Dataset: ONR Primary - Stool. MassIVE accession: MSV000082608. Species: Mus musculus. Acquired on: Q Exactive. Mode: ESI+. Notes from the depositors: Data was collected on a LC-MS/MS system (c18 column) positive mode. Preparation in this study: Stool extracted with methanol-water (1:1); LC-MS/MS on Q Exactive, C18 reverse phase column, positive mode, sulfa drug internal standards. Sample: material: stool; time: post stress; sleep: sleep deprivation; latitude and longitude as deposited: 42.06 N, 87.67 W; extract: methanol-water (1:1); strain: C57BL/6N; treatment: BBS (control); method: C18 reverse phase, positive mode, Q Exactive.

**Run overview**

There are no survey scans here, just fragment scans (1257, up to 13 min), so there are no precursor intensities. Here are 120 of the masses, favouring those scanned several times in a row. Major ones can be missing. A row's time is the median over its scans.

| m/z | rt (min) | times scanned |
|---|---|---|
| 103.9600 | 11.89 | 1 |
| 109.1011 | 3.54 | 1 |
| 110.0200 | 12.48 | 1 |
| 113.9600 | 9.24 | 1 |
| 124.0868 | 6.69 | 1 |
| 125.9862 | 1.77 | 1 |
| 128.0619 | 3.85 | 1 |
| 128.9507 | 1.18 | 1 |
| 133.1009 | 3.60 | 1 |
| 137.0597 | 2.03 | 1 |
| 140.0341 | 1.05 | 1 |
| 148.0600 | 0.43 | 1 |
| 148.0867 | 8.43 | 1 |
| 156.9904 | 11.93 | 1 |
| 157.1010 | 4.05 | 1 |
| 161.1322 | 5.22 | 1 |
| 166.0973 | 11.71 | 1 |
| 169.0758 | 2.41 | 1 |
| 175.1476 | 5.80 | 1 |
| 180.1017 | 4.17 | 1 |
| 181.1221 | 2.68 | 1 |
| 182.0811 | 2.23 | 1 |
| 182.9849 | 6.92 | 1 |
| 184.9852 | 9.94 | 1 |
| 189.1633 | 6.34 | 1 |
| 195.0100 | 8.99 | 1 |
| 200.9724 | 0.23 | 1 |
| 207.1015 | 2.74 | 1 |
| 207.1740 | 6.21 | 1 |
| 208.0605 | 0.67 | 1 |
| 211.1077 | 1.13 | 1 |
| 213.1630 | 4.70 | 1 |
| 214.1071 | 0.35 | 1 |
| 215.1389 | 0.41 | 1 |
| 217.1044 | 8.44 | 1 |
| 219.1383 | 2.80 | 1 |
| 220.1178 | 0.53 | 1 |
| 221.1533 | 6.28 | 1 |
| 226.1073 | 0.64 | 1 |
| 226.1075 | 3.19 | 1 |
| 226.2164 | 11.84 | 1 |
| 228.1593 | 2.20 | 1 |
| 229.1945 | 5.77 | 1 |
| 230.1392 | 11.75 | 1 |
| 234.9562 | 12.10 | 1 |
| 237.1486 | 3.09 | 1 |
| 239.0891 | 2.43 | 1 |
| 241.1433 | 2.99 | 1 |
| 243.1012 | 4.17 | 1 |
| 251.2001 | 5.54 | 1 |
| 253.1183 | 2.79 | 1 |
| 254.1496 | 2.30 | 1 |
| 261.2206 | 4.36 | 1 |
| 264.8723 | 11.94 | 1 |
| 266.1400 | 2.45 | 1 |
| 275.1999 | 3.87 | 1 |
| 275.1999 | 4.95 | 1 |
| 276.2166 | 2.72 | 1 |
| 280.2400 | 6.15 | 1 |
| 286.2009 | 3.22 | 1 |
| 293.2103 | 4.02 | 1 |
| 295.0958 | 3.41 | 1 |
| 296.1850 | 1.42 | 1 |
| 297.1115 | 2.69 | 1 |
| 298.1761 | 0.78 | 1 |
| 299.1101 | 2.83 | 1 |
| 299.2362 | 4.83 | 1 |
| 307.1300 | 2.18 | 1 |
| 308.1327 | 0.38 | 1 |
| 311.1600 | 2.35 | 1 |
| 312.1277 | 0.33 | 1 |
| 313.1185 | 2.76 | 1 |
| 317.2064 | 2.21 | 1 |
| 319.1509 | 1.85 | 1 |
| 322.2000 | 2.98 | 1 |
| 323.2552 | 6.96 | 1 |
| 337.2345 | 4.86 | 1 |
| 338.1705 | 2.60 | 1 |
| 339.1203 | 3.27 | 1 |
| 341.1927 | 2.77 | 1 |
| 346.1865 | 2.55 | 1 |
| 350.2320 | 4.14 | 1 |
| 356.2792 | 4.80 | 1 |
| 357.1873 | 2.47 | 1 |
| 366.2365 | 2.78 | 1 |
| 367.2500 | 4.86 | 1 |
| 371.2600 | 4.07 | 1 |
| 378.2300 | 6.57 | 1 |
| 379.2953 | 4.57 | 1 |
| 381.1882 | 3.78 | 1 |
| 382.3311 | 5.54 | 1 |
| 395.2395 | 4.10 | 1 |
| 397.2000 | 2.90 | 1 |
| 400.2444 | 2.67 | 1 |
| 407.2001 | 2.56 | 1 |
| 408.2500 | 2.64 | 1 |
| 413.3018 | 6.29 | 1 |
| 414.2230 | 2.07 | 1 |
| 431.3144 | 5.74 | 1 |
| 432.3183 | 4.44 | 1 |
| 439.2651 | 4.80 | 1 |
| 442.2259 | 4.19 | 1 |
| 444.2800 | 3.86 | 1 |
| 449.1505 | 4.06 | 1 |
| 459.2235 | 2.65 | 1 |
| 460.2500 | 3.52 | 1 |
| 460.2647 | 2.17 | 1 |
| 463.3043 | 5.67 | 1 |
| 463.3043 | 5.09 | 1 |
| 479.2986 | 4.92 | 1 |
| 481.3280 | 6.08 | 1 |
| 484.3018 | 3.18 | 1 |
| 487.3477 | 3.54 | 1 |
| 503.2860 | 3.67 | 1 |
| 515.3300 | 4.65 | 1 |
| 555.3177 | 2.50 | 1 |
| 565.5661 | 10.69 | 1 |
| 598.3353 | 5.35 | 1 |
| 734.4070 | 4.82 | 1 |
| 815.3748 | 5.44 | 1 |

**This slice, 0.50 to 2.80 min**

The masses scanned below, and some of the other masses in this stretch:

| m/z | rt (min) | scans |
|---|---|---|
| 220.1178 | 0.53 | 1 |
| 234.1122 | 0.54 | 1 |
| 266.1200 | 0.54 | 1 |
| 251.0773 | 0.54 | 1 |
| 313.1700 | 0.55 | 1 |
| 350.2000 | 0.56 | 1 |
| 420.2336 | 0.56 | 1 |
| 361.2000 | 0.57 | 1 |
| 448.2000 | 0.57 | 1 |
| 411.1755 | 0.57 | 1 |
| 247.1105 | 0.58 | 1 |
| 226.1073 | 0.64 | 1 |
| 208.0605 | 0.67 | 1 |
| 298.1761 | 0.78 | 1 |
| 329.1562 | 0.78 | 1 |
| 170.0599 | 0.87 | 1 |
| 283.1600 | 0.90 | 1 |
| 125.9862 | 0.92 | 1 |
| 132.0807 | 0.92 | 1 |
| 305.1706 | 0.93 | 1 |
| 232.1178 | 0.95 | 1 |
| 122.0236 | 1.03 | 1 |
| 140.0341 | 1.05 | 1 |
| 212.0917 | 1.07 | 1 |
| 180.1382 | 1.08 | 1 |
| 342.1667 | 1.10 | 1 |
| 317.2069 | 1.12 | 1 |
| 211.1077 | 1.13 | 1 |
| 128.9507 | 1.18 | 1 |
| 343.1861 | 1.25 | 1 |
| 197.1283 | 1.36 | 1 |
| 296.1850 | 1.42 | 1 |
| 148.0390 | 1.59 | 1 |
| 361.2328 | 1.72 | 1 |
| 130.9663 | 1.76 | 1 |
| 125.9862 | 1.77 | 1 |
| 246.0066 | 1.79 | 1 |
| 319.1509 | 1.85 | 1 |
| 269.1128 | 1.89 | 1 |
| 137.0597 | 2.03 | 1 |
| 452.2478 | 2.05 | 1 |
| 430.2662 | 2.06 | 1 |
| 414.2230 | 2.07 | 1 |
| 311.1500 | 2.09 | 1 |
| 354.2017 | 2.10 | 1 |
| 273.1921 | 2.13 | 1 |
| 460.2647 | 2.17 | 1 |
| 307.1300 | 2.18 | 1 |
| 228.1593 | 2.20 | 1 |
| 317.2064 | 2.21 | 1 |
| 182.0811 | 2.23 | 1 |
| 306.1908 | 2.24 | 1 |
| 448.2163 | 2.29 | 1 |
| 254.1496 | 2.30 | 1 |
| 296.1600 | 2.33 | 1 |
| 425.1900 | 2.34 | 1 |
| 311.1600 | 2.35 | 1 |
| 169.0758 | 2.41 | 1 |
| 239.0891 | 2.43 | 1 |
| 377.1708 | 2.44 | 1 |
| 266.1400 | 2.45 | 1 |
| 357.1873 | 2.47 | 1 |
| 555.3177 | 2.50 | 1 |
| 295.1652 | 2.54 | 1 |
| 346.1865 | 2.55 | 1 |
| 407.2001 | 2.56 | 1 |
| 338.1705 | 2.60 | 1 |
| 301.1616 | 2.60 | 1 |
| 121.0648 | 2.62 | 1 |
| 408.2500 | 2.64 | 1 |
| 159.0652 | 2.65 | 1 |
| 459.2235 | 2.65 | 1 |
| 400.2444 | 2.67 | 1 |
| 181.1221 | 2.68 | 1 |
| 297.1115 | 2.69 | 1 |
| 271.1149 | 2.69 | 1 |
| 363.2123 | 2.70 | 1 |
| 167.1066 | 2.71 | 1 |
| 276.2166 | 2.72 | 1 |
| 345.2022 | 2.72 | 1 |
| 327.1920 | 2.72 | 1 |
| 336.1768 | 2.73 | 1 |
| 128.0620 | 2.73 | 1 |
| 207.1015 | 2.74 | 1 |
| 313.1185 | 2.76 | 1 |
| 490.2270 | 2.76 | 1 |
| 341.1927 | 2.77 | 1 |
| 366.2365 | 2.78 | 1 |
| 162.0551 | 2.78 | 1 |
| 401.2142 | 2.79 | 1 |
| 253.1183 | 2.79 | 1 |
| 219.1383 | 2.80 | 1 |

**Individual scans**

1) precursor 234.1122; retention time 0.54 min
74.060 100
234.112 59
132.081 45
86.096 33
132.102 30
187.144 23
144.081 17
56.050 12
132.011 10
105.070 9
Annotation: Best ion formula, uncertain: C13H16NO3+.
Fragment ions:
234.112 = C13H16NO3+ precursor
144.081 = C10H10N+ (loss of C3H6O3)
132.081 = C9H10N+ (loss of C4H6O3)
105.070 = C8H9+ (loss of C5H7NO3)
86.096 = C5H12N+ (loss of C8H4O3)
74.060 = C3H8NO+ (loss of C10H8O2)
56.050 = C3H6N+ (loss of C10H10O3)

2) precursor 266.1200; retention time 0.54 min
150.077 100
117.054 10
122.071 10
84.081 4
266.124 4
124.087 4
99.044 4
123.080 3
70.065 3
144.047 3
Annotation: Low-mass fragments fit 150.077 C6H8N5+.

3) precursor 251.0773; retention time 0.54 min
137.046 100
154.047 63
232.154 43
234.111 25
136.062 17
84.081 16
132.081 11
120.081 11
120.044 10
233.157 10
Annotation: Best ion formula, uncertain: C10H11N4O4+. Another ion of the same compound would help confirm this.

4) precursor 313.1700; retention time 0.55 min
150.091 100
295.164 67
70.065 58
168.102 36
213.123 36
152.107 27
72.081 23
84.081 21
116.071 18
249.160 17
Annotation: Low-mass fragments fit 152.107 C9H14NO+, 150.091 C9H12NO+, 116.071 C5H10NO2+, 84.081 C5H10N+, 72.081 C4H10N+, 70.065 C4H8N+. Often a marker: 84.081 (lysine or pipecolate immonium), 70.065 (proline immonium); isomers are possible.

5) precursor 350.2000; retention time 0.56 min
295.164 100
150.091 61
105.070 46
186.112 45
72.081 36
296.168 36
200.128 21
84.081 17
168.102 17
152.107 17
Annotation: Low-mass fragments fit 152.107 C9H14NO+, 150.091 C9H12NO+, 105.070 C8H9+, 84.081 C5H10N+, 72.081 C4H10N+. Often a marker: 84.081 (lysine or pipecolate immonium); isomers are possible.

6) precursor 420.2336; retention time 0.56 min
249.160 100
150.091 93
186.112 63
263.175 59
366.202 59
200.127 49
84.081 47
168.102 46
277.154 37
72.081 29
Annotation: Best ion formula, uncertain: C18H34N3O8+. Another ion of the same compound would help confirm this.
Fragment ions:
366.202 = C18H28N3O5+ (loss of 3 H2O)
277.154 = C15H21N2O3+
263.175 = C15H23N2O2+
200.127 = C10H18NO3+
186.112 = C9H16NO3+
168.102 = C9H14NO2+
150.091 = C9H12NO+
84.081 = C5H10N+
72.081 = C4H10N+

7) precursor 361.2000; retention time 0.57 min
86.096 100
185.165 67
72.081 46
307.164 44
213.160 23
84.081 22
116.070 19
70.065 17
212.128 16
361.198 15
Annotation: Low-mass fragments fit 116.070 C5H10NO2+, 86.096 C5H12N+, 84.081 C5H10N+, 72.081 C4H10N+, 70.065 C4H8N+. Often a marker: 86.096 (leucine or isoleucine immonium), 84.081 (lysine or pipecolate immonium), 70.065 (proline immonium); isomers are possible.

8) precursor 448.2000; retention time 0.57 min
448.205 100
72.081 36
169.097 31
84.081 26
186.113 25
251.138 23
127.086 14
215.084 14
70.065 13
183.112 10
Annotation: Low-mass fragments fit 127.086 C6H11N2O+, 84.081 C5H10N+, 72.081 C4H10N+, 70.065 C4H8N+. Often a marker: 84.081 (lysine or pipecolate immonium), 70.065 (proline immonium); isomers are possible.

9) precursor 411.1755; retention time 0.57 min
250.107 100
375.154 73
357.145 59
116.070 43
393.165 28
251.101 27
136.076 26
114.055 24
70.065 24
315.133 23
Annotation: Best ion formula, uncertain: C19H27N2O8+.
Candidates for C19H26N2O8 [M+H]+, with the chance of each:
O=C(O)C1CCCN1C(=O)C(Cc1ccc(O)cc1)NCC1(O)OCC(O)C1O (in silico) 0.15
other 0.85
Fragment ions:
393.165 = C19H25N2O7+ (loss of H2O)
375.154 = C19H23N2O6+ (loss of 2 H2O)
357.145 = C19H21N2O5+ (loss of 3 H2O)
315.133 = C17H19N2O4+
251.101 = C12H15N2O4+ (loss of C7H12O4)
250.107 = C13H16NO4+ (loss of C6H11NO4)
136.076 = C8H10NO+
116.070 = C5H10NO2+
114.055 = C5H8NO2+
70.065 = C4H8N+

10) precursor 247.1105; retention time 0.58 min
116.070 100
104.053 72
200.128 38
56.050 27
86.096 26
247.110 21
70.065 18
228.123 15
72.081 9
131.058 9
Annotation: [M+H]+ of C10H18N2O3S; probably Methionylproline, CSCCC(N)C(=O)N1CCCC1C(=O)O or a near isomer.
Fragment ions:
247.110 = C10H19N2O3S+ precursor
200.128 = C10H18NO3+ (loss of HNS)
116.070 = C5H10NO2+ (loss of C5H9NOS)
104.053 = C4H10NS+ (loss of C6H9NO3)
86.096 = C5H12N+ (loss of C5H7NO3S)
72.081 = C4H10N+ (loss of C6H9NO3S)
70.065 = C4H8N+ (loss of C6H11NO3S)
56.050 = C3H6N+ (loss of C7H13NO3S)

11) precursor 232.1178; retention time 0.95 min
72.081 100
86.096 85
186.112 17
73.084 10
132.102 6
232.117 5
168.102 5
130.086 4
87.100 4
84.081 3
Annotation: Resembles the [M+H]+ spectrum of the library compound (CCCC(NC(=O)CC)C(=O)O, m/z 174.1125); the precursor differs by +C2H2O2. Ion C10H18NO5+, neutral C10H17NO5. Treat the relationship as a lead only.
Fragment ions:
232.117 = C10H18NO5+ precursor
186.112 = C9H16NO3+ (loss of CH2O2)
132.102 = C6H14NO2+ (loss of C4H4O3)
130.086 = C6H12NO2+ (loss of C4H6O3)
86.096 = C5H12N+ (loss of C5H6O5)
84.081 = C5H10N+ (loss of C5H8O5)
72.081 = C4H10N+ (loss of C6H8O5)

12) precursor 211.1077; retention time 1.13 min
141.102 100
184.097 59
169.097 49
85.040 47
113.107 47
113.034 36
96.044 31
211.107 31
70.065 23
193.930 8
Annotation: Composition C10H15N2O3+; not identified further.
Fragment ions:
211.107 = C10H15N2O3+ precursor
184.097 = C9H14NO3+ (loss of HCN)
169.097 = C8H13N2O2+ (loss of C2H2O)
141.102 = C7H13N2O+ (loss of C3H2O2)
113.107 = C6H13N2+ (loss of C4H2O3)
113.034 = C4H5N2O2+ (loss of C6H10O)
96.044 = C5H6NO+ (loss of C5H9NO2)
85.040 = C3H5N2O+ (loss of C7H10O2)
70.065 = C4H8N+ (loss of C6H7NO3)

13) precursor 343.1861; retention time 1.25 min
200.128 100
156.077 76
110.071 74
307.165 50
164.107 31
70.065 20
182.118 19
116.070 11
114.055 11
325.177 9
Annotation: Likely formula C16H26N2O6 ([M+H]+, ion C16H27N2O6+). Class: Carboxylic acids and derivatives.
Fragment ions:
325.177 = C16H25N2O5+ (loss of H2O)
307.165 = C16H23N2O4+ (loss of 2 H2O)
200.128 = C10H18NO3+ (loss of C6H9NO3)
182.118 = C10H16NO2+ (loss of C6H11NO4)
164.107 = C10H14NO+ (loss of C6H13NO5)
116.070 = C5H10NO2+
114.055 = C5H8NO2+
70.065 = C4H8N+

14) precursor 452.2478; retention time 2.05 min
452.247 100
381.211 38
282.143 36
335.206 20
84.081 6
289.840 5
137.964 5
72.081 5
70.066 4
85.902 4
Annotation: Likely formula C19H35N5O6 ([M+Na]+, ion C19H35N5NaO6+).
Fragment ions:
452.247 = C19H35N5NaO6+ precursor
381.211 = C16H30N4NaO5+ (loss of C3H5NO)
335.206 = C15H28N4NaO3+ (loss of C4H7NO3)
282.143 = C11H21N3NaO4+ (loss of C8H14N2O2)
84.081 = C5H10N+
72.081 = C4H10N+
70.066 = C4H8N+

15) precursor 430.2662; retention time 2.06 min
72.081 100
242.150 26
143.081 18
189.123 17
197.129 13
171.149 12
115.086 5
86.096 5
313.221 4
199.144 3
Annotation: Comes out with scan 14, and together they fit one molecule, C19H35N5O6, as [M+Na]+ there and [M+H]+ here. So this ion is probably C19H36N5O6+.
Fragment ions:
242.150 = C11H20N3O3+ (loss of C8H16N2O3)
197.129 = C10H17N2O2+
189.123 = C8H17N2O3+
171.149 = C9H19N2O+
143.081 = C6H11N2O2+
115.086 = C5H11N2O+
86.096 = C5H12N+
72.081 = C4H10N+

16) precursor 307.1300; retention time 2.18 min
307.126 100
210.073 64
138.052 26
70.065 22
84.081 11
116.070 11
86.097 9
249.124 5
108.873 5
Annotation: Low-mass fragments fit 116.070 C5H10NO2+, 86.097 C5H12N+, 84.081 C5H10N+, 70.065 C4H8N+. Often a marker: 84.081 (lysine or pipecolate immonium), 70.065 (proline immonium); isomers are possible.

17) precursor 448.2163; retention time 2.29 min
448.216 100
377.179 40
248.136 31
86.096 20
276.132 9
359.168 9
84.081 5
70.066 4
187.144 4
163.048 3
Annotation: Low-mass fragments fit 86.096 C5H12N+, 84.081 C5H10N+, 70.066 C4H8N+. Often a marker: 86.096 (leucine or isoleucine immonium); isomers are possible.

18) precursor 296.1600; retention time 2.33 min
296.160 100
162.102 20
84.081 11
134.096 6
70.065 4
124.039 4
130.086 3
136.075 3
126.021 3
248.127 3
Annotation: Best ion formula, uncertain: C14H22N3O4+.
Fragment ions:
296.160 = C14H22N3O4+ precursor
162.102 = C9H12N3+ (loss of C5H10O4)
136.075 = C8H10NO+ (loss of C6H12N2O3)
134.096 = C9H12N+ (loss of C5H10N2O4)
130.086 = C6H12NO2+ (loss of C8H10N2O2)
124.039 = C6H6NO2+ (loss of C8H16N2O2)
84.081 = C5H10N+
70.065 = C4H8N+

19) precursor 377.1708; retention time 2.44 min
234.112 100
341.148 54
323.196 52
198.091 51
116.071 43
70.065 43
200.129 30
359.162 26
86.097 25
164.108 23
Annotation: Likely formula C19H24N2O6 ([M+H]+, ion C19H25N2O6+).
Fragment ions:
359.162 = C19H23N2O5+ (loss of H2O)
341.148 = C19H21N2O4+ (loss of 2 H2O)
234.112 = C13H16NO3+ (loss of C6H9NO3)
200.129 = C10H18NO3+ (loss of C9H7NO3)
198.091 = C13H12NO+ (loss of C6H13NO5)
164.108 = C10H14NO+
116.071 = C5H10NO2+
86.097 = C5H12N+
70.065 = C4H8N+

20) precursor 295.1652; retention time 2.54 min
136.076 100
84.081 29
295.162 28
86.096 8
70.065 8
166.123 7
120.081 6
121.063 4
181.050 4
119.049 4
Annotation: H-Tyr-Ile-OH, CCC(C)C(NC(=O)C(N)Cc1ccc(O)cc1)C(=O)O or a close isomer (C15H22N2O4, [M+H]+). Class: Carboxylic acids and derivatives.
Candidates for C15H22N2O4 [M+H]+, with the chance of each:
H-Tyr-Ile-OH, CCC(C)C(NC(=O)C(N)Cc1ccc(O)cc1)C(=O)O 0.08
H-Tyr-Leu-OH, CC(C)CC(NC(=O)C(N)Cc1ccc(O)cc1)C(=O)O 0.08
other 0.84
Fragment ions:
295.162 = C15H23N2O4+ precursor
181.050 = C9H9O4+ (loss of C6H14N2)
166.123 = C10H16NO+ (loss of C5H7NO3)
136.076 = C8H10NO+ (loss of C7H13NO3)
120.081 = C8H10N+ (loss of C7H13NO4)
119.049 = C8H7O+ (loss of C7H16N2O3)
86.096 = C5H12N+
84.081 = C5H10N+
70.065 = C4H8N+

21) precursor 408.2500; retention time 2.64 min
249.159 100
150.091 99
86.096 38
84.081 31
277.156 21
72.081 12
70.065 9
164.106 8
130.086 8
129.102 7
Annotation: Low-mass fragments fit 150.091 C9H12NO+, 130.086 C6H12NO2+, 129.102 C6H13N2O+, 86.096 C5H12N+, 84.081 C5H10N+, 72.081 C4H10N+, 70.065 C4H8N+. Often a marker: 86.096 (leucine or isoleucine immonium), 84.081 (lysine or pipecolate immonium); isomers are possible.

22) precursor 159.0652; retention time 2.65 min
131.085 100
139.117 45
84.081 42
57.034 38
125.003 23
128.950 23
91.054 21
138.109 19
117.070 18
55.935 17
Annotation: Low-mass fragments fit 91.054 C7H7+, 57.034 C3H5O+. Often a marker: 91.054 (benzyl or tropylium); isomers are possible.

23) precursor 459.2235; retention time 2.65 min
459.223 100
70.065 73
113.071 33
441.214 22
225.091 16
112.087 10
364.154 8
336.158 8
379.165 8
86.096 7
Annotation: Precursor loses H2O to 441.214. Ranked ion formulas (unconfirmed): C23H31N4O6+, score 0.77. Top candidate: [M+H]+ of C23H30N4O6. Under C23H31N4O6+: fragment formulas: 441.214 C23H29N4O5+, 379.165 C22H23N2O4+, 364.154 C22H22NO4+, 336.158 C21H22NO3+, 225.091 C15H13O2+, 113.071 C5H9N2O+, 112.087 C5H10N3+, 86.096 C5H12N+, 70.065 C4H8N+.

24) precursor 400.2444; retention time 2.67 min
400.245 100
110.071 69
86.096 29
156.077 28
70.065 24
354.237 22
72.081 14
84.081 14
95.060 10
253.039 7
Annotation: Ranked ion formulas (unconfirmed): C19H34N3O6+, score 0.66. Top candidate: [M+H]+ of C19H33N3O6. Under C19H34N3O6+: assigned product ions: 354.237 C18H32N3O4+, 156.077 C6H10N3O2+, 110.071 C5H8N3+, 95.060 C5H7N2+, 86.096 C5H12N+, 84.081 C5H10N+, 72.081 C4H10N+, 70.065 C4H8N+.

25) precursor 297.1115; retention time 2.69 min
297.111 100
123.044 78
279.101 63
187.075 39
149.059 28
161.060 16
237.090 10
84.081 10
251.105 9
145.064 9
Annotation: Precursor loses H2O to 279.101, C2H4O2 to 237.090. Low-mass fragments fit 123.044 C7H7O2+, 84.081 C5H10N+.

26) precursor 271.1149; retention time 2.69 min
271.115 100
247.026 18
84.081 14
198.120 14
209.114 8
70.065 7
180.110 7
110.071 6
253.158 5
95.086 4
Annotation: Low-mass fragments fit 110.071 C5H8N3+, 95.086 C7H11+, 84.081 C5H10N+, 70.065 C4H8N+. Often a marker: 110.071 (histidine immonium), 84.081 (lysine or pipecolate immonium), 70.065 (proline immonium); isomers are possible.

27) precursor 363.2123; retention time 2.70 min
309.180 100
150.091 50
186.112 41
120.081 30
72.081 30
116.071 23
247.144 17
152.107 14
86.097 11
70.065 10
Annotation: Likely formula C16H30N2O7 ([M+H]+, ion C16H31N2O7+). A better scan would help confirm this.
Fragment ions:
309.180 = C16H25N2O4+ (loss of 3 H2O)
247.144 = C14H19N2O2+
186.112 = C9H16NO3+ (loss of C7H15NO4)
152.107 = C9H14NO+
150.091 = C9H12NO+
120.081 = C8H10N+
116.071 = C5H10NO2+
86.097 = C5H12N+
72.081 = C4H10N+
70.065 = C4H8N+

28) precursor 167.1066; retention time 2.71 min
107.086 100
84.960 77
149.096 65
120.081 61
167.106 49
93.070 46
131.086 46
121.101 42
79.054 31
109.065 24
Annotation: Precursor loses H2O to 149.096, 2 H2O to 131.086, CH2O2 to 121.101, C2H4O2 to 107.086. Low-mass fragments fit 149.096 C10H13O+, 121.101 C9H13+, 120.081 C8H10N+, 109.065 C7H9O+, 107.086 C8H11+, 93.070 C7H9+, 79.054 C6H7+. Often a marker: 120.081 (phenylalanine immonium); isomers are possible.

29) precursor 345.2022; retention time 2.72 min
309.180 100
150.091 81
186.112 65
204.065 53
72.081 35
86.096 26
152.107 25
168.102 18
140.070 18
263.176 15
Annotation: Appears at about the same time as scan 27, and together they fit one molecule, C16H30N2O7, as [M+H]+ there and [M+H-H2O]+ here. Going by this scan only: Ranked ion formulas (unconfirmed): C16H29N2O6+, score 0.81. Top candidate: [M+H]+ of C16H28N2O6. Under C16H29N2O6+: fragments: 309.180 C16H25N2O4+, 263.176 C15H23N2O2+, 186.112 C9H16NO3+, 168.102 C9H14NO2+, 152.107 C9H14NO+, 150.091 C9H12NO+, 140.070 C7H10NO2+, 86.096 C5H12N+, 72.081 C4H10N+.

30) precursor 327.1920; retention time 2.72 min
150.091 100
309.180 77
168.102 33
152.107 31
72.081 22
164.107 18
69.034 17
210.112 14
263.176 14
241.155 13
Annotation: Appears at about the same time as scan 27, and together they fit one molecule, C16H30N2O7, as [M+H]+ there and [M+H-2H2O]+ here. From this scan alone: Precursor loses CH2O2 + H2O to 263.176. Ranked ion formulas (unconfirmed): C16H27N2O5+, score 0.85. Top candidate: [M+H]+ of C16H26N2O5. Under C16H27N2O5+: fragment formulas: 309.180 C16H25N2O4+, 263.176 C15H23N2O2+, 241.155 C12H21N2O3+, 210.112 C11H16NO3+, 168.102 C9H14NO2+, 164.107 C10H14NO+, 152.107 C9H14NO+, 150.091 C9H12NO+, 72.081 C4H10N+, 69.034 C4H5O+.

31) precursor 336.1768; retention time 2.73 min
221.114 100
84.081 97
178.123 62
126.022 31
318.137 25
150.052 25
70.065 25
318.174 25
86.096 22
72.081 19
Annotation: Low-mass fragments fit 86.096 C5H12N+, 84.081 C5H10N+, 72.081 C4H10N+, 70.065 C4H8N+. Often a marker: 86.096 (leucine or isoleucine immonium), 84.081 (lysine or pipecolate immonium), 70.065 (proline immonium); isomers are possible.

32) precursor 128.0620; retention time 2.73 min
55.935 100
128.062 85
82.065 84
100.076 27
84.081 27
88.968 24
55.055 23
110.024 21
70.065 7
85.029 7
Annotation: Likely inorganic or metal-containing ion. A better scan would help confirm this.

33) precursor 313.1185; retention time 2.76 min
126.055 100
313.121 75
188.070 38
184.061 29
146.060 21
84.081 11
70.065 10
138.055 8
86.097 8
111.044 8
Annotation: Likely formula C17H16N2O4 ([M+H]+, ion C17H17N2O4+).
Candidates for C17H16N2O4 [M+H]+, with the chance of each:
Calipyridone C, Cc1cc(O)cc(=O)n1C(Cc1c[nH]c2ccccc12)C(=O)O 0.50
2-(2,6-dihydroxyanilino)-3-(1H-indol-3-yl)propanoic acid, O=C(O)C(Cc1c[nH]c2ccccc12)Nc1c(O)cccc1O 0.03
other 0.47
Fragment ions:
313.121 = C17H17N2O4+ precursor
188.070 = C11H10NO2+ (loss of C6H7NO2)
184.061 = C8H10NO4+ (loss of C9H7N)
146.060 = C9H8NO+ (loss of C8H9NO3)
138.055 = C7H8NO2+ (loss of C10H9NO2)
126.055 = C6H8NO2+ (loss of C11H9NO2)
111.044 = C6H7O2+
84.081 = C5H10N+
70.065 = C4H8N+

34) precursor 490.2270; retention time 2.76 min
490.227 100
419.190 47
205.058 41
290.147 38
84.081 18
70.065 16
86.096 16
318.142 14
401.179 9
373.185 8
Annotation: Best ion formula, uncertain: C21H33N5NaO7+.
Fragment ions:
490.227 = C21H33N5NaO7+ precursor
419.190 = C18H28N4NaO6+ (loss of C3H5NO)
401.179 = C18H26N4NaO5+ (loss of C3H7NO2)
373.185 = C17H26N4NaO4+ (loss of C4H7NO3)
205.058 = C8H10N2NaO3+
86.096 = C5H12N+
84.081 = C5H10N+
70.065 = C4H8N+

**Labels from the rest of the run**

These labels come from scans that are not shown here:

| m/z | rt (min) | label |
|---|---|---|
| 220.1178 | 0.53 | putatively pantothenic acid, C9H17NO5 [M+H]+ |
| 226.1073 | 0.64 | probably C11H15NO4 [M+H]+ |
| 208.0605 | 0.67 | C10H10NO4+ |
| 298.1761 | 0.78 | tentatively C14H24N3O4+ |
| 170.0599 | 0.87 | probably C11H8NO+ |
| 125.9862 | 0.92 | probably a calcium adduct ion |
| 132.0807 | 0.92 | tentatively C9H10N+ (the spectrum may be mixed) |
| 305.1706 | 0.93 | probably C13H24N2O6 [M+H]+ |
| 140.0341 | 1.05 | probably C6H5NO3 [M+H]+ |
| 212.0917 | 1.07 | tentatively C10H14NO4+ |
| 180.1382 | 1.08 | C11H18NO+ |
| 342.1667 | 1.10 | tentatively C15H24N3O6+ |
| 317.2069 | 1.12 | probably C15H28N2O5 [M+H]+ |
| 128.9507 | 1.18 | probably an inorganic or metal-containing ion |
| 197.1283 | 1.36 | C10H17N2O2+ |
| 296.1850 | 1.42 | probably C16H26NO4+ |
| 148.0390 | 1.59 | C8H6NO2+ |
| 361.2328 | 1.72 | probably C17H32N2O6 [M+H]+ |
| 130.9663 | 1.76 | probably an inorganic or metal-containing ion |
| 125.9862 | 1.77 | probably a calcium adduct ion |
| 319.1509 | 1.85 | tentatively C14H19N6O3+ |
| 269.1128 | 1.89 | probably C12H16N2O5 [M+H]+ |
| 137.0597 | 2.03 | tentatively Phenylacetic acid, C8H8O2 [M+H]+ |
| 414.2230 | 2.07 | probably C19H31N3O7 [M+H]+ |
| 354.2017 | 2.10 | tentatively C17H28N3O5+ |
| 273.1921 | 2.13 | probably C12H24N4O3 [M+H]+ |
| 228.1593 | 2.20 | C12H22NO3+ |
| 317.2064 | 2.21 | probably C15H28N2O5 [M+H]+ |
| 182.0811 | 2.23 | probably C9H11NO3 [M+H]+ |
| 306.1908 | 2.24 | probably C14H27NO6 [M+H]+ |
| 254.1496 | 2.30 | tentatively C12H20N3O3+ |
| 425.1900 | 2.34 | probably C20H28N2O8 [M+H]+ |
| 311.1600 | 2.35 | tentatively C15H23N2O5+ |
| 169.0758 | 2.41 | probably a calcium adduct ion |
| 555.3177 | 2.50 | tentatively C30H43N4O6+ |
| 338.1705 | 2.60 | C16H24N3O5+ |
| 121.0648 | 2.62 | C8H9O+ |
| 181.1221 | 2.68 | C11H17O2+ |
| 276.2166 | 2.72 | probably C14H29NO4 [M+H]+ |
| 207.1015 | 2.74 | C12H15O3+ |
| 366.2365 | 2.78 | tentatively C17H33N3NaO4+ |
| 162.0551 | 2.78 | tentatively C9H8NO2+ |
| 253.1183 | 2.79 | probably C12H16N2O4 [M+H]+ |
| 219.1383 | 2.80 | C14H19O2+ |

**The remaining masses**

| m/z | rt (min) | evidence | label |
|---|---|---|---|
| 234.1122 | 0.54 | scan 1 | tentatively C13H16NO3+ |
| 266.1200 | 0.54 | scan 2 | unknown |
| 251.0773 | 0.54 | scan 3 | tentatively C10H11N4O4+ |
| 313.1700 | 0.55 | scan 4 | unknown |
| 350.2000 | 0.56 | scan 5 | unknown |
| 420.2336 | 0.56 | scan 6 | tentatively C18H34N3O8+ |
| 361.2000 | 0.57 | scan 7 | unknown |
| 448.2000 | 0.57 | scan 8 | unknown |
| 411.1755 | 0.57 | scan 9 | tentatively C19H27N2O8+ |
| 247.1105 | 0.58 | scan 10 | likely Methionylproline or an isomer, C10H18N2O3S [M+H]+ |
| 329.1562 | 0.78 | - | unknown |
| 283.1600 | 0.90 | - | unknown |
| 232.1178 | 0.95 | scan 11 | probably C10H17NO5 [M+H]+ |
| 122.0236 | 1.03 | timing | probably [M+H-H2O]+ of the molecule that gives 140.0341 (C6H5NO3) |
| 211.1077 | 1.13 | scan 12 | C10H15N2O3+ |
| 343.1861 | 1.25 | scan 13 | probably C16H26N2O6 [M+H]+ |
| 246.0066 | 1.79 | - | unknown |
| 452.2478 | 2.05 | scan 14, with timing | probably [M+Na]+ of the molecule that gives 430.2662 (C19H35N5O6) |
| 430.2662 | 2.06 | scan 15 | probably C19H35N5O6 [M+H]+ |
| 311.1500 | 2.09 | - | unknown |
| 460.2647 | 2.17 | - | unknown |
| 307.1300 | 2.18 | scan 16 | unknown |
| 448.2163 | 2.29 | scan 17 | unknown |
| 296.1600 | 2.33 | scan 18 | tentatively C14H22N3O4+ |
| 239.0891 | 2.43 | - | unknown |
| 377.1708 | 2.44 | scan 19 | probably C19H24N2O6 [M+H]+ |
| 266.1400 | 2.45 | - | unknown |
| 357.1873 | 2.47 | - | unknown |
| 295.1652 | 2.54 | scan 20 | H-Tyr-Ile-OH or an isomer, C15H22N2O4 [M+H]+ |
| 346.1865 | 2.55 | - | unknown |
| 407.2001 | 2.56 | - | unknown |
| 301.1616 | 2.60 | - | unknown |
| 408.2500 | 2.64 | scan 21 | unknown |
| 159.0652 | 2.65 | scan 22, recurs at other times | unknown (perhaps background, or a peak's tail) |
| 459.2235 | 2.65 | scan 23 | unknown |
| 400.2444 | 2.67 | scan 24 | unknown |
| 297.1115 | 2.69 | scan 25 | unknown |
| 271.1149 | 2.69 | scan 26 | unknown |
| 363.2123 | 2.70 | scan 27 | probably C16H30N2O7 [M+H]+ |
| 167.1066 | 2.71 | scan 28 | unknown |
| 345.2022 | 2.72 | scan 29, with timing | probably [M+H-H2O]+ of the molecule that gives 363.2123 (C16H30N2O7) |
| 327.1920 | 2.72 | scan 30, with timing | probably [M+H-2H2O]+ of the molecule that gives 363.2123 (C16H30N2O7) |
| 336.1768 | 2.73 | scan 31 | unknown |
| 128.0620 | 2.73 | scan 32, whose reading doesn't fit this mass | unknown |
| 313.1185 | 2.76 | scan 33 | probably C17H16N2O4 [M+H]+ |
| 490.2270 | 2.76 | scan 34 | tentatively C21H33N5NaO7+ |
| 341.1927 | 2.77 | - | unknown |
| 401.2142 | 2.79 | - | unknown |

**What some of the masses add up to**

- At 1.05 min, 2 masses probably come from one molecule, C6H5NO3: 140.0341 [M+H]+ and 122.0236 [M+H-H2O]+.
- At 2.06 min, 2 masses probably come from one molecule, C19H35N5O6: 430.2662 [M+H]+ and 452.2478 [M+Na]+.
- At 2.70 min, 3 masses probably come from one molecule, C16H30N2O7: 363.2123 [M+H]+, 345.2022 [M+H-H2O]+ and 327.1920 [M+H-2H2O]+.